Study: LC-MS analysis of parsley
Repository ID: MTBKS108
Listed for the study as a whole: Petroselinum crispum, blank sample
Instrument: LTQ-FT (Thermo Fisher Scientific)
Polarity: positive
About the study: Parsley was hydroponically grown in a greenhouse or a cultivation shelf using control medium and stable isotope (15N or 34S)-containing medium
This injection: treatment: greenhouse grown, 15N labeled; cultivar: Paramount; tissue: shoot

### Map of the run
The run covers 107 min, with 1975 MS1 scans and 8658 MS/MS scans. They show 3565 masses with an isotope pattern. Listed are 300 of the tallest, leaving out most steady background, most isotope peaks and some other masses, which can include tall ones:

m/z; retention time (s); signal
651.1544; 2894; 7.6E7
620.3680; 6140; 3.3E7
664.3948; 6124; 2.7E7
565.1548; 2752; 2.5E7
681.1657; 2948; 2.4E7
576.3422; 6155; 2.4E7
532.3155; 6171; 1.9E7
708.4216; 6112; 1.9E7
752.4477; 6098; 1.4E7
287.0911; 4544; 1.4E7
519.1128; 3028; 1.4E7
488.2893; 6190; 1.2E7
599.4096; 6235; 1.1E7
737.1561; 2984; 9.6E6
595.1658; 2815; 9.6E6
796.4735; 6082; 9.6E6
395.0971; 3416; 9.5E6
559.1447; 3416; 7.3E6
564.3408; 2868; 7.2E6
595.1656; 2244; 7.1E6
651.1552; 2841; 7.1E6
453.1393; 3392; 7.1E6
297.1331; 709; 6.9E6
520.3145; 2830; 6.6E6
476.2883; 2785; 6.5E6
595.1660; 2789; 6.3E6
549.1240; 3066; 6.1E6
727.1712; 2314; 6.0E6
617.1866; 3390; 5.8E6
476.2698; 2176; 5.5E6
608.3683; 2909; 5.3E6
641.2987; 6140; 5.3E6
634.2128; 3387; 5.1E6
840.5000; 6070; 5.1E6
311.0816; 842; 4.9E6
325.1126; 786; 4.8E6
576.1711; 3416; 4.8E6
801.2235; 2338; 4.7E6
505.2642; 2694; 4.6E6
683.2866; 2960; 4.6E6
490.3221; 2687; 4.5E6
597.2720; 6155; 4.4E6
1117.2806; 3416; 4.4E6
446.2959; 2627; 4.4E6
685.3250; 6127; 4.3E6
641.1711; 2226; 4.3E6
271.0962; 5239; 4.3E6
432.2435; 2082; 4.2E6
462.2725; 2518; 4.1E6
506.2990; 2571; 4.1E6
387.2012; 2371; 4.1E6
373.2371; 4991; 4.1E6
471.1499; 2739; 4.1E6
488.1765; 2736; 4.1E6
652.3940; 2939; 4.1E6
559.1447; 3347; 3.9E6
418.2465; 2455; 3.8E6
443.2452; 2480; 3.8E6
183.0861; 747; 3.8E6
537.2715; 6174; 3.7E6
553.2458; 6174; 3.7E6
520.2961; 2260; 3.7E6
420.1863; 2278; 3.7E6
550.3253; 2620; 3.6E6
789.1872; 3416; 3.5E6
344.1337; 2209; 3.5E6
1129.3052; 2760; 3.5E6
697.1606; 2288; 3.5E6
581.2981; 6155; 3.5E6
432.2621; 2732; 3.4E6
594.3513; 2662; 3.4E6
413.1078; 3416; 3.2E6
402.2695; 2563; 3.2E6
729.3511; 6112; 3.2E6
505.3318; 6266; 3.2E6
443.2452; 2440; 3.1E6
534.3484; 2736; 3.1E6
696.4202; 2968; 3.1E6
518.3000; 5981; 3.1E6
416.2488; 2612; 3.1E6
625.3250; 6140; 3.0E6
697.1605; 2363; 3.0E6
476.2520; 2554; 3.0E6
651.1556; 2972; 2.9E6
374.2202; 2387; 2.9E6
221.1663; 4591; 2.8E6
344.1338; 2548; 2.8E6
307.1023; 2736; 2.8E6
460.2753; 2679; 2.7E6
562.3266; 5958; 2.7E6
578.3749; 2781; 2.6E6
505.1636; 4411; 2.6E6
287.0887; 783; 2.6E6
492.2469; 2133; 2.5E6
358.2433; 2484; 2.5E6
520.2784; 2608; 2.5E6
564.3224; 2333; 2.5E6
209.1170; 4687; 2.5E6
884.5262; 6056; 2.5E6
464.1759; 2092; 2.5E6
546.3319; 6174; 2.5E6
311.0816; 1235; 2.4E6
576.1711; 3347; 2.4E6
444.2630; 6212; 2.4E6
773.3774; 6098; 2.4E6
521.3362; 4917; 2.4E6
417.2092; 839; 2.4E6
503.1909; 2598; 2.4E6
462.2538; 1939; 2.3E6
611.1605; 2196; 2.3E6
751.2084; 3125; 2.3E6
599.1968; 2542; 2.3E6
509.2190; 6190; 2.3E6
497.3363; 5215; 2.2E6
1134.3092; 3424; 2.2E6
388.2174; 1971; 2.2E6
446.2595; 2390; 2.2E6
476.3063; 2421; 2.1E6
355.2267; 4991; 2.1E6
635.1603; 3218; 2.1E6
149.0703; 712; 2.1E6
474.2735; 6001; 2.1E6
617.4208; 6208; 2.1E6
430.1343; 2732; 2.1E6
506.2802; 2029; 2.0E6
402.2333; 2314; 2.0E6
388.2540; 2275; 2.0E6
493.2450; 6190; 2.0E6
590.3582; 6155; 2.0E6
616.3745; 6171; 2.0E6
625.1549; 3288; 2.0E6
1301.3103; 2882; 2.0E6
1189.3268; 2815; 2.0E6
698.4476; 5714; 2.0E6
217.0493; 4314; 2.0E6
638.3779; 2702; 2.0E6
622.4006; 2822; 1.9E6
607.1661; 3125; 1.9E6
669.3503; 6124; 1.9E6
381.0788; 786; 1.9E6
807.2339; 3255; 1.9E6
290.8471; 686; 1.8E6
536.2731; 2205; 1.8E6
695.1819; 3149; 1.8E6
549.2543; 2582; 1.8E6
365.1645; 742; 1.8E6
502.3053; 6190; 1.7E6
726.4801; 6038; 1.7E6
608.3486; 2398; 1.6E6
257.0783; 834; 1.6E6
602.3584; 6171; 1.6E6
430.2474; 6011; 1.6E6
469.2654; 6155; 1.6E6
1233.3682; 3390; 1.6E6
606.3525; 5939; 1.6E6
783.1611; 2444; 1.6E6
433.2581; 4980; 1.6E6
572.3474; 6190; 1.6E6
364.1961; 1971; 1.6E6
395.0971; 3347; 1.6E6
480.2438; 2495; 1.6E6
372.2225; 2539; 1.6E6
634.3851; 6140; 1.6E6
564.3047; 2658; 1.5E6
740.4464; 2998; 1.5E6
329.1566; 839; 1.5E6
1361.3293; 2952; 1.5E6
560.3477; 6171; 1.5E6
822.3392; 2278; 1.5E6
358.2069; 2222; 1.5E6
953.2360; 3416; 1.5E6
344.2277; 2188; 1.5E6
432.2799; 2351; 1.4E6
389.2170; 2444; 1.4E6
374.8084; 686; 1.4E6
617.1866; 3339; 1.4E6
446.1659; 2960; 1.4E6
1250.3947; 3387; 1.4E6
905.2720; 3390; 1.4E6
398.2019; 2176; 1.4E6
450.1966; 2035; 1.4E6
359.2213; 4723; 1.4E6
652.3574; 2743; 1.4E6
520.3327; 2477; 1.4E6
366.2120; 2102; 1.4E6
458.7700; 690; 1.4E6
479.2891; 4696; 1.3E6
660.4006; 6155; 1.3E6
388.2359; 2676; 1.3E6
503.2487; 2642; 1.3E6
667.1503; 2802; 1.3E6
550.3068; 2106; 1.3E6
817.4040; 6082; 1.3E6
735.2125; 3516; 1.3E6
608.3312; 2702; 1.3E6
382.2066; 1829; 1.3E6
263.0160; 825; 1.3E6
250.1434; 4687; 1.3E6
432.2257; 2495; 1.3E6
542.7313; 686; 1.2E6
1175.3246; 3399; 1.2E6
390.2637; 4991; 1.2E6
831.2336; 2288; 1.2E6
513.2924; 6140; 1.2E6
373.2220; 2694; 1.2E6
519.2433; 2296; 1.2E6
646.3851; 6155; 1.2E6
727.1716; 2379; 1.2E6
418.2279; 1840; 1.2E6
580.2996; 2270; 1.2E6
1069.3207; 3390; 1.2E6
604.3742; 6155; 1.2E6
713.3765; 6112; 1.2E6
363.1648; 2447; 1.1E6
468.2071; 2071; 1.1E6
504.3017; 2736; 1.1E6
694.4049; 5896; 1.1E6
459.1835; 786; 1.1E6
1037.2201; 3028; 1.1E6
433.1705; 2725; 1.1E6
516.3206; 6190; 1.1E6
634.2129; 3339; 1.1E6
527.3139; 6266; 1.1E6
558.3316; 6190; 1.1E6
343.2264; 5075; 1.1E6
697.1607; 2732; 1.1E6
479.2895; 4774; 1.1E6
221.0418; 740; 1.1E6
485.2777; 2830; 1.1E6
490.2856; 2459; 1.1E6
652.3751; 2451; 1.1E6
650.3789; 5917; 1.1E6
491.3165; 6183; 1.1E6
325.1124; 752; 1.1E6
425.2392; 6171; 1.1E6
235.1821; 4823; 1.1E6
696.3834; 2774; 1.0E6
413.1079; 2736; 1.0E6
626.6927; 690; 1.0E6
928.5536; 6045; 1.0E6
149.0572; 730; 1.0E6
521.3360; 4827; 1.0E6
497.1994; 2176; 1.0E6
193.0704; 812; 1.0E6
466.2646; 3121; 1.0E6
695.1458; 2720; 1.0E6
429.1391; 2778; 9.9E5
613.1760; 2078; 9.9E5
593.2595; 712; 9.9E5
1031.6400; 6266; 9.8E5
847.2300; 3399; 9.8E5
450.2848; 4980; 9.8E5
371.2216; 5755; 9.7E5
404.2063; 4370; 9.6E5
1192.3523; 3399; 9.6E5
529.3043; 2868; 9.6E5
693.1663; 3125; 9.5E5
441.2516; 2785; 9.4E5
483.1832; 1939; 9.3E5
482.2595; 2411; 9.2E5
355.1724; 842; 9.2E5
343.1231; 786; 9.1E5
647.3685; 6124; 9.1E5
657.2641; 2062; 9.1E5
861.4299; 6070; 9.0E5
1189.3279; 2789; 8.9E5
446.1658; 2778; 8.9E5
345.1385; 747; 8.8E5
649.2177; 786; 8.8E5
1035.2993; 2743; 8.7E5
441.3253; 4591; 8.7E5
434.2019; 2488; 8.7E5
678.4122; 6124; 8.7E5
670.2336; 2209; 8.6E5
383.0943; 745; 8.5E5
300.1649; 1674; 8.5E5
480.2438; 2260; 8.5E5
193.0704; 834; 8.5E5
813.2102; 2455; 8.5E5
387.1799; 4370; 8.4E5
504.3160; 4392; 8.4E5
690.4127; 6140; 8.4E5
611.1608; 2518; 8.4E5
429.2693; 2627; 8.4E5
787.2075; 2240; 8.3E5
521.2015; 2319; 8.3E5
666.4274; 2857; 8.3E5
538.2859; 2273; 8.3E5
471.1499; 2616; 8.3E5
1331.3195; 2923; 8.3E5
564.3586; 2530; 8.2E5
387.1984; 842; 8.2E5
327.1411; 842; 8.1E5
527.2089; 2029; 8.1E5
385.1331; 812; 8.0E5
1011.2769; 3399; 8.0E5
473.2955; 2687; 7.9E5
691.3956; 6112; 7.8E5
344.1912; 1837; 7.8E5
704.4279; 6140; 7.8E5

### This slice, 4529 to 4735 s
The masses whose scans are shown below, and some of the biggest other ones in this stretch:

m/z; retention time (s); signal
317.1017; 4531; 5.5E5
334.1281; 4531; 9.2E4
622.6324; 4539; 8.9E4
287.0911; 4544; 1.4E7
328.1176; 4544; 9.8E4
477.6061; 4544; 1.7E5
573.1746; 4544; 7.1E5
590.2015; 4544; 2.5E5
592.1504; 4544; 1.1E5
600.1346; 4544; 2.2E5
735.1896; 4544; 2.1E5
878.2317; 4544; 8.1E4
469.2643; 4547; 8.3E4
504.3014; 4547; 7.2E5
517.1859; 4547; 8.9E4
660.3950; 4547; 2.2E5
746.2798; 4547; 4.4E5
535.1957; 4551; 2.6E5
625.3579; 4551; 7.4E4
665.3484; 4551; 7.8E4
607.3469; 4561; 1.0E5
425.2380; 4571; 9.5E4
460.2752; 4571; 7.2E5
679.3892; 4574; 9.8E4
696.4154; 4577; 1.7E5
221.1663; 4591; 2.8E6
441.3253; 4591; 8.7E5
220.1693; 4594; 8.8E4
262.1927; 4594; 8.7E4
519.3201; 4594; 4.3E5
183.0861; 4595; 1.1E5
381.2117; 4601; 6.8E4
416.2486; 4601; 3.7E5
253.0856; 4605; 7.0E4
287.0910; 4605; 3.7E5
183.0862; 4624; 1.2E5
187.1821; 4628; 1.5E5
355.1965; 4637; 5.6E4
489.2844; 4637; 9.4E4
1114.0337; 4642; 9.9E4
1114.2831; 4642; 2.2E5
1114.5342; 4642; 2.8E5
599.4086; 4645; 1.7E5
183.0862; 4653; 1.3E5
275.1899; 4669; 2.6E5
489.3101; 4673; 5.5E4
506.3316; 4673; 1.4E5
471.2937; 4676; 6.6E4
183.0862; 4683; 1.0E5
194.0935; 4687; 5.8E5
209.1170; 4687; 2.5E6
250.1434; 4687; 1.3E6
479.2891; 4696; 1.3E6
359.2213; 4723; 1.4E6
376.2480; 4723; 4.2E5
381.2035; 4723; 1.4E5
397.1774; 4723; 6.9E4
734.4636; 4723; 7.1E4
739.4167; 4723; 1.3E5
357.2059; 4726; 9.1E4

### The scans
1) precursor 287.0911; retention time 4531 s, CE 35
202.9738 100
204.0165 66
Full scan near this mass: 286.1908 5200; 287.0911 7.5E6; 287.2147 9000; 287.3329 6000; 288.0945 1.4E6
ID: Best ion formula, uncertain: C16H15O5+. A better scan would help confirm this. Much of the strong signal is not assigned to this ion.

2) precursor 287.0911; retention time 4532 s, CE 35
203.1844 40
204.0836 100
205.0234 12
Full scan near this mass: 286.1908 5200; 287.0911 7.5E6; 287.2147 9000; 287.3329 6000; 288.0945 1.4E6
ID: Best ion formula, uncertain: C16H15O5+. A better scan would help confirm this. Much of the strong signal is not assigned to this ion.

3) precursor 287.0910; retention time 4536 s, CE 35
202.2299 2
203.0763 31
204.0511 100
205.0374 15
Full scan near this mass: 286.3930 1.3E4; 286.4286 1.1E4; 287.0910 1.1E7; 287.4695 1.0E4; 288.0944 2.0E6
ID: Best ion formula, uncertain: C16H15O5+. A better scan would help confirm this. Much of the strong signal is not assigned to this ion.

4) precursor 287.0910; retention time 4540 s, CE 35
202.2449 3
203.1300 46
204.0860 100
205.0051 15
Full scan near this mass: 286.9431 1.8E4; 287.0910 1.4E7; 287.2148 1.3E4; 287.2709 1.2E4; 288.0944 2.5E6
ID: Best ion formula, uncertain: C16H15O5+. A better scan would help confirm this. Much of the strong signal is not assigned to this ion.

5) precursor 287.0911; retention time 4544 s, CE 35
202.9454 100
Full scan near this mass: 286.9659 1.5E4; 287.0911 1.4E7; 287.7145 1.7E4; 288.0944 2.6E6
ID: Best ion formula, uncertain: C16H15O5+. A better scan would help confirm this. Much of the strong signal is not assigned to this ion.

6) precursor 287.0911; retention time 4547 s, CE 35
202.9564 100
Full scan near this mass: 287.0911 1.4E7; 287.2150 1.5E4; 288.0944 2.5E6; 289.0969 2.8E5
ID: Best ion formula, uncertain: C16H15O5+. A better scan would help confirm this. Much of the strong signal is not assigned to this ion.

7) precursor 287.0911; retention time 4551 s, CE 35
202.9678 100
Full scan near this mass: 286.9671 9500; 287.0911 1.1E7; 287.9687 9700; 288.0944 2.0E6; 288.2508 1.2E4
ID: Best ion formula, uncertain: C16H15O5+. A better scan would help confirm this. Much of the strong signal is not assigned to this ion.

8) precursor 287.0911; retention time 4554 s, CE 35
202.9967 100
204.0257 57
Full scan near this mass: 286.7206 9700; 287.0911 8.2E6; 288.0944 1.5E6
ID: Best ion formula, uncertain: C16H15O5+. A better scan would help confirm this.
Possible structures for C16H14O5 [M+H]+ (probability):
- Oxypeucedanin, CC1(C)OC1COc1c2ccoc2cc2oc(=O)ccc12: 0.21
- Pabulenol, C=C(C)C(O)COc1c2ccoc2cc2oc(=O)ccc12: 0.03
- other: 0.76

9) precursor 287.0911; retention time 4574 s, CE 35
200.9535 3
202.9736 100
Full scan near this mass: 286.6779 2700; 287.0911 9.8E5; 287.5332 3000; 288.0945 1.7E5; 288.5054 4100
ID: Best ion formula, uncertain: C16H15O5+. A better scan would help confirm this. Much of the strong signal is not assigned to this ion.

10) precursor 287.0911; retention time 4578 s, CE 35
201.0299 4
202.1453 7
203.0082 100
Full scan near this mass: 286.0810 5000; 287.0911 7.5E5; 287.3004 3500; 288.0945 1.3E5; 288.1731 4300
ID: Best ion formula, uncertain: C16H15O5+. A better scan would help confirm this. Much of the strong signal is not assigned to this ion.

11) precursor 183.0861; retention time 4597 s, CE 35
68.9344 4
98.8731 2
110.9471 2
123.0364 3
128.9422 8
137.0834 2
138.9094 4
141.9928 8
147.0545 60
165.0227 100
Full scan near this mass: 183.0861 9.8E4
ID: Best ion formula, uncertain: C6H15O6+. Much of the strong signal is not assigned to this ion.

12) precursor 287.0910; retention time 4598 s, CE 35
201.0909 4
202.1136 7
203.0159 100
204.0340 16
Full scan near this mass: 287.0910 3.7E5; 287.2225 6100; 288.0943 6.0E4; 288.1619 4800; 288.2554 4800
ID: Best ion formula, uncertain: C16H15O5+. A better scan would help confirm this. Much of the strong signal is not assigned to this ion.

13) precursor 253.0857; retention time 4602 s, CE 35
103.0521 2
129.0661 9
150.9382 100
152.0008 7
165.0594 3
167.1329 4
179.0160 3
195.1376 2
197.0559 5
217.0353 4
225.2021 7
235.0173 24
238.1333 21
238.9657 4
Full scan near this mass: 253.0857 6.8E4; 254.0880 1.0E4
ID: Best ion formula, uncertain: C16H13O3+. A better scan would help confirm this. Much of the strong signal is not assigned to this ion.

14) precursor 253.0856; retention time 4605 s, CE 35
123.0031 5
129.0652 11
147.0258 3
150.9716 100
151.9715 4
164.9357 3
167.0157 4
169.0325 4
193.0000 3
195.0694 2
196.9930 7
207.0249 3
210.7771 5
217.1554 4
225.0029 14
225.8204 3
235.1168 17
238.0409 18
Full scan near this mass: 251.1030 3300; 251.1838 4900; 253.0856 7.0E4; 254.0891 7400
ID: Best ion formula, uncertain: C16H13O3+. A better scan would help confirm this. Much of the strong signal is not assigned to this ion.

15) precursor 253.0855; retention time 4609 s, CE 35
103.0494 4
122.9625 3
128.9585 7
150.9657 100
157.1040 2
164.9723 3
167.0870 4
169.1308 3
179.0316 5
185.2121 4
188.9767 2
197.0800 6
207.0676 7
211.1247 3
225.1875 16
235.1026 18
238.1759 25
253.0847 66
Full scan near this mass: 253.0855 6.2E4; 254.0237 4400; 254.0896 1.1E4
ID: Best ion formula, uncertain: C16H13O3+. A better scan would help confirm this. Much of the strong signal is not assigned to this ion.

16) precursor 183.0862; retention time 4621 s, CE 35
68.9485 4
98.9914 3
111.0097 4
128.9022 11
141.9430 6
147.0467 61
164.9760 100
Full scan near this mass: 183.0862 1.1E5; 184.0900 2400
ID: Best ion formula, uncertain: C6H15O6+. Much of the strong signal is not assigned to this ion.

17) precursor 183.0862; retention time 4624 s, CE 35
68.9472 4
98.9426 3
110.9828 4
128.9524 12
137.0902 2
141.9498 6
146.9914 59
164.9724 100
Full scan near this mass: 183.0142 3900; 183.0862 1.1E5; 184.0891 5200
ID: Best ion formula, uncertain: C6H15O6+. Much of the strong signal is not assigned to this ion.

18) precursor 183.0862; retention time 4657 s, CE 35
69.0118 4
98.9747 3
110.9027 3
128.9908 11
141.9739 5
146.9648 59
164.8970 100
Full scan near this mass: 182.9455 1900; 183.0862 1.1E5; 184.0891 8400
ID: Best ion formula, uncertain: C6H15O6+. Much of the strong signal is not assigned to this ion.

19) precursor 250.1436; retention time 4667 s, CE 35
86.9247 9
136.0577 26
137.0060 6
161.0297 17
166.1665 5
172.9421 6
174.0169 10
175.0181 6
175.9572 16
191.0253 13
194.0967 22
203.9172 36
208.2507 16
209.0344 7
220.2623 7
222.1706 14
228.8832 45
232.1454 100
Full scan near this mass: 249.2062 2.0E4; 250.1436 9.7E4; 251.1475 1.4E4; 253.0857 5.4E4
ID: Best ion formula, uncertain: C14H20NO3+. Much of the strong signal is not assigned to this ion.

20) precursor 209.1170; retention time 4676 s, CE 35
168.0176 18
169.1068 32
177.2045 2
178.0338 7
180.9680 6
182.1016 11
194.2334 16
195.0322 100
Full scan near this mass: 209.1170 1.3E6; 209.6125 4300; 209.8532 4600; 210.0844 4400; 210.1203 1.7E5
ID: Best ion formula, uncertain: C12H17O3+. Much of the strong signal is not assigned to this ion.

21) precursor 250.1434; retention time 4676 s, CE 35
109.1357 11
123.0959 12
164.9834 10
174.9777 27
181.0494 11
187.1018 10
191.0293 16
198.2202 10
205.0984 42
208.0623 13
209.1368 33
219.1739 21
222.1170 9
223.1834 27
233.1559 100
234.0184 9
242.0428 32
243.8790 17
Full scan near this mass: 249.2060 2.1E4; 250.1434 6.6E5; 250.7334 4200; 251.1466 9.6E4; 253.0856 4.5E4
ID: Best ion formula, uncertain: C14H20NO3+. Much of the strong signal is not assigned to this ion.

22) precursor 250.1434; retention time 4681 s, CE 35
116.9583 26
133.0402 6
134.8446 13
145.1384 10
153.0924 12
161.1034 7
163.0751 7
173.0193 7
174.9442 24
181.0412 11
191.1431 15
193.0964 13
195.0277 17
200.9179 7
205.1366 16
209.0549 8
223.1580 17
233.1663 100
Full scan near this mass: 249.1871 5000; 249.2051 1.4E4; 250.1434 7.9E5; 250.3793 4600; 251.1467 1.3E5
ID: Best ion formula, uncertain: C14H20NO3+. Much of the strong signal is not assigned to this ion.

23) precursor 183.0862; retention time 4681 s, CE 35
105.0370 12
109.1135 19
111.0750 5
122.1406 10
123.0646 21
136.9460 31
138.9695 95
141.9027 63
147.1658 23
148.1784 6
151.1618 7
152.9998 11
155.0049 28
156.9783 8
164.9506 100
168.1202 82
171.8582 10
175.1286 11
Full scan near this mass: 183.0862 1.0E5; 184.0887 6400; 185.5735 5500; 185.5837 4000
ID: Best ion formula, uncertain: C6H15O6+. Much of the strong signal is not assigned to this ion.

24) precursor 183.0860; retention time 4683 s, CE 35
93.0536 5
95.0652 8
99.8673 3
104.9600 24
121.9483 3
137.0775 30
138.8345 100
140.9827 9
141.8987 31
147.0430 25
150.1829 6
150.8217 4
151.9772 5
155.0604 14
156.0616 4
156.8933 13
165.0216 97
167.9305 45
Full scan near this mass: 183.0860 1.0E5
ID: Best ion formula, uncertain: C6H15O6+. A better scan would help confirm this. Much of the strong signal is not assigned to this ion.

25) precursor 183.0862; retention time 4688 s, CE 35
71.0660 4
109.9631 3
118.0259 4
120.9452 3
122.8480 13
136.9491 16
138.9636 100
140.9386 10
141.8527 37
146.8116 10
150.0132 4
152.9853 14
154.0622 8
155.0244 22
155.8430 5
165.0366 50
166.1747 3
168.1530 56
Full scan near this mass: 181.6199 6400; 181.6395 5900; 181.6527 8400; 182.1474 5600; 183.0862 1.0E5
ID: Best ion formula, uncertain: C6H15O6+. A better scan would help confirm this. Much of the strong signal is not assigned to this ion.

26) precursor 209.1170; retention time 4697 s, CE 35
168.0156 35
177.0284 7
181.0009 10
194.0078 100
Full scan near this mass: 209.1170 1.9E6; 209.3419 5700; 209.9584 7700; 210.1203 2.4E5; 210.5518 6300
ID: Best ion formula, uncertain: C12H17O3+. Much of the strong signal is not assigned to this ion.

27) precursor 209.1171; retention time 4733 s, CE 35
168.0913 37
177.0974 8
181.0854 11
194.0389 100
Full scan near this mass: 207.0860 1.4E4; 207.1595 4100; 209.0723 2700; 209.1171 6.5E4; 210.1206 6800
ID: Best ion formula, uncertain: C12H17O3+. Much of the strong signal is not assigned to this ion.

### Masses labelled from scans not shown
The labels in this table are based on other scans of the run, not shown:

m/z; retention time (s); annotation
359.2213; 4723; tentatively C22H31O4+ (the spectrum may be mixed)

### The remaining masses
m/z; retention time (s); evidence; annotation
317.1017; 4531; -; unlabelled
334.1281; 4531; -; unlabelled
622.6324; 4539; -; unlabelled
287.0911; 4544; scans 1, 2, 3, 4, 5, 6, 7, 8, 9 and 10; tentatively C16H15O5+ (the spectrum may be mixed), which with 573.1746 and 590.2015 fits [M+H]+ of C16H14O5
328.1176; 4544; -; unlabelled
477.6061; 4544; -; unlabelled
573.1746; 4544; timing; probably [2M+H]+ of the molecule that gives 287.0911 (tentatively C16H14O5)
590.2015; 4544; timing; probably [2M+NH4]+ of the molecule that gives 287.0911 (tentatively C16H14O5)
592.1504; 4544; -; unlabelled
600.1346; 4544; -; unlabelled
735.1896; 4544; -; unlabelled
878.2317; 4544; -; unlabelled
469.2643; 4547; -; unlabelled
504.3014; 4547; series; likely a PEG-type polymer or detergent, one of a series 44.026 Da apart in neutral mass
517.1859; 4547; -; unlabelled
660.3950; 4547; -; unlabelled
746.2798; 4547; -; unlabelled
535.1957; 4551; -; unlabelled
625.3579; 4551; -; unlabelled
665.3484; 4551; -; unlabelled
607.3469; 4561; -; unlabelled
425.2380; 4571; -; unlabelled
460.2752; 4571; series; likely a PEG-type polymer or detergent, one of a series 44.026 Da apart in neutral mass
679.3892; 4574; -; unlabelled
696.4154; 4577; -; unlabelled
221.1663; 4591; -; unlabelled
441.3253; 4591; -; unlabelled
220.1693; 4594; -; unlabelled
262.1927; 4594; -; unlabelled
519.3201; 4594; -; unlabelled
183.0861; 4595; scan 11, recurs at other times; tentatively C6H15O6+ (the spectrum may be mixed) (perhaps background, or a peak's tail)
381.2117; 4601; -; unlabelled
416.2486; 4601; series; likely a PEG-type polymer or detergent, one of a series 44.026 Da apart in neutral mass
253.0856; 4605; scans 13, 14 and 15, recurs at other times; tentatively C16H13O3+ (the spectrum may be mixed) (perhaps background, or a peak's tail)
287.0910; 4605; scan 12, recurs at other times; tentatively C16H15O5+ (the spectrum may be mixed) (perhaps background, or a peak's tail)
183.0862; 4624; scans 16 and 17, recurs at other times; tentatively C6H15O6+ (the spectrum may be mixed) (perhaps background, or a peak's tail)
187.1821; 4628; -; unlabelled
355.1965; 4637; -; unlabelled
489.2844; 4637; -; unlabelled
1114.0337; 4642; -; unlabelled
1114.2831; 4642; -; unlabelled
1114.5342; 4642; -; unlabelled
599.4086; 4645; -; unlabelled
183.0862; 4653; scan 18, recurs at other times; tentatively C6H15O6+ (the spectrum may be mixed) (perhaps background, or a peak's tail)
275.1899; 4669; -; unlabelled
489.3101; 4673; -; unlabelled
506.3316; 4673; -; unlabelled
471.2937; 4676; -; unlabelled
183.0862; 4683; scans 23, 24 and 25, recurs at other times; tentatively C6H15O6+ (the spectrum may be mixed) (perhaps background, or a peak's tail)
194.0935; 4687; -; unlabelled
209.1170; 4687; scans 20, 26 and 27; tentatively C12H17O3+ (the spectrum may be mixed)
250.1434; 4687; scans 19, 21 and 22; tentatively C14H20NO3+ (the spectrum may be mixed)
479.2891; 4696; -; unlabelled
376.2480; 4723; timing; probably [M+NH4]+ of the molecule that gives 359.2213 (tentatively C22H30O4)
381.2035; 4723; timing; probably [M+Na]+ of the molecule that gives 359.2213 (tentatively C22H30O4)
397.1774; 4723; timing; probably [M+K]+ of the molecule that gives 359.2213 (tentatively C22H30O4)
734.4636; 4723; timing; probably [2M+NH4]+ of the molecule that gives 359.2213 (tentatively C22H30O4)
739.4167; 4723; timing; probably [2M+Na]+ of the molecule that gives 359.2213 (tentatively C22H30O4)
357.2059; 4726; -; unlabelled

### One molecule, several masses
- At 4544 s, 3 masses probably come from one molecule, C16H14O5: 287.0911 [M+H]+, 573.1746 [2M+H]+ and 590.2015 [2M+NH4]+.
- At 4723 s, 6 masses probably come from one molecule, C22H30O4: 359.2213 [M+H]+, 381.2035 [M+Na]+, 376.2480 [M+NH4]+, 397.1774 [M+K]+, 739.4167 [2M+Na]+ and 734.4636 [2M+NH4]+.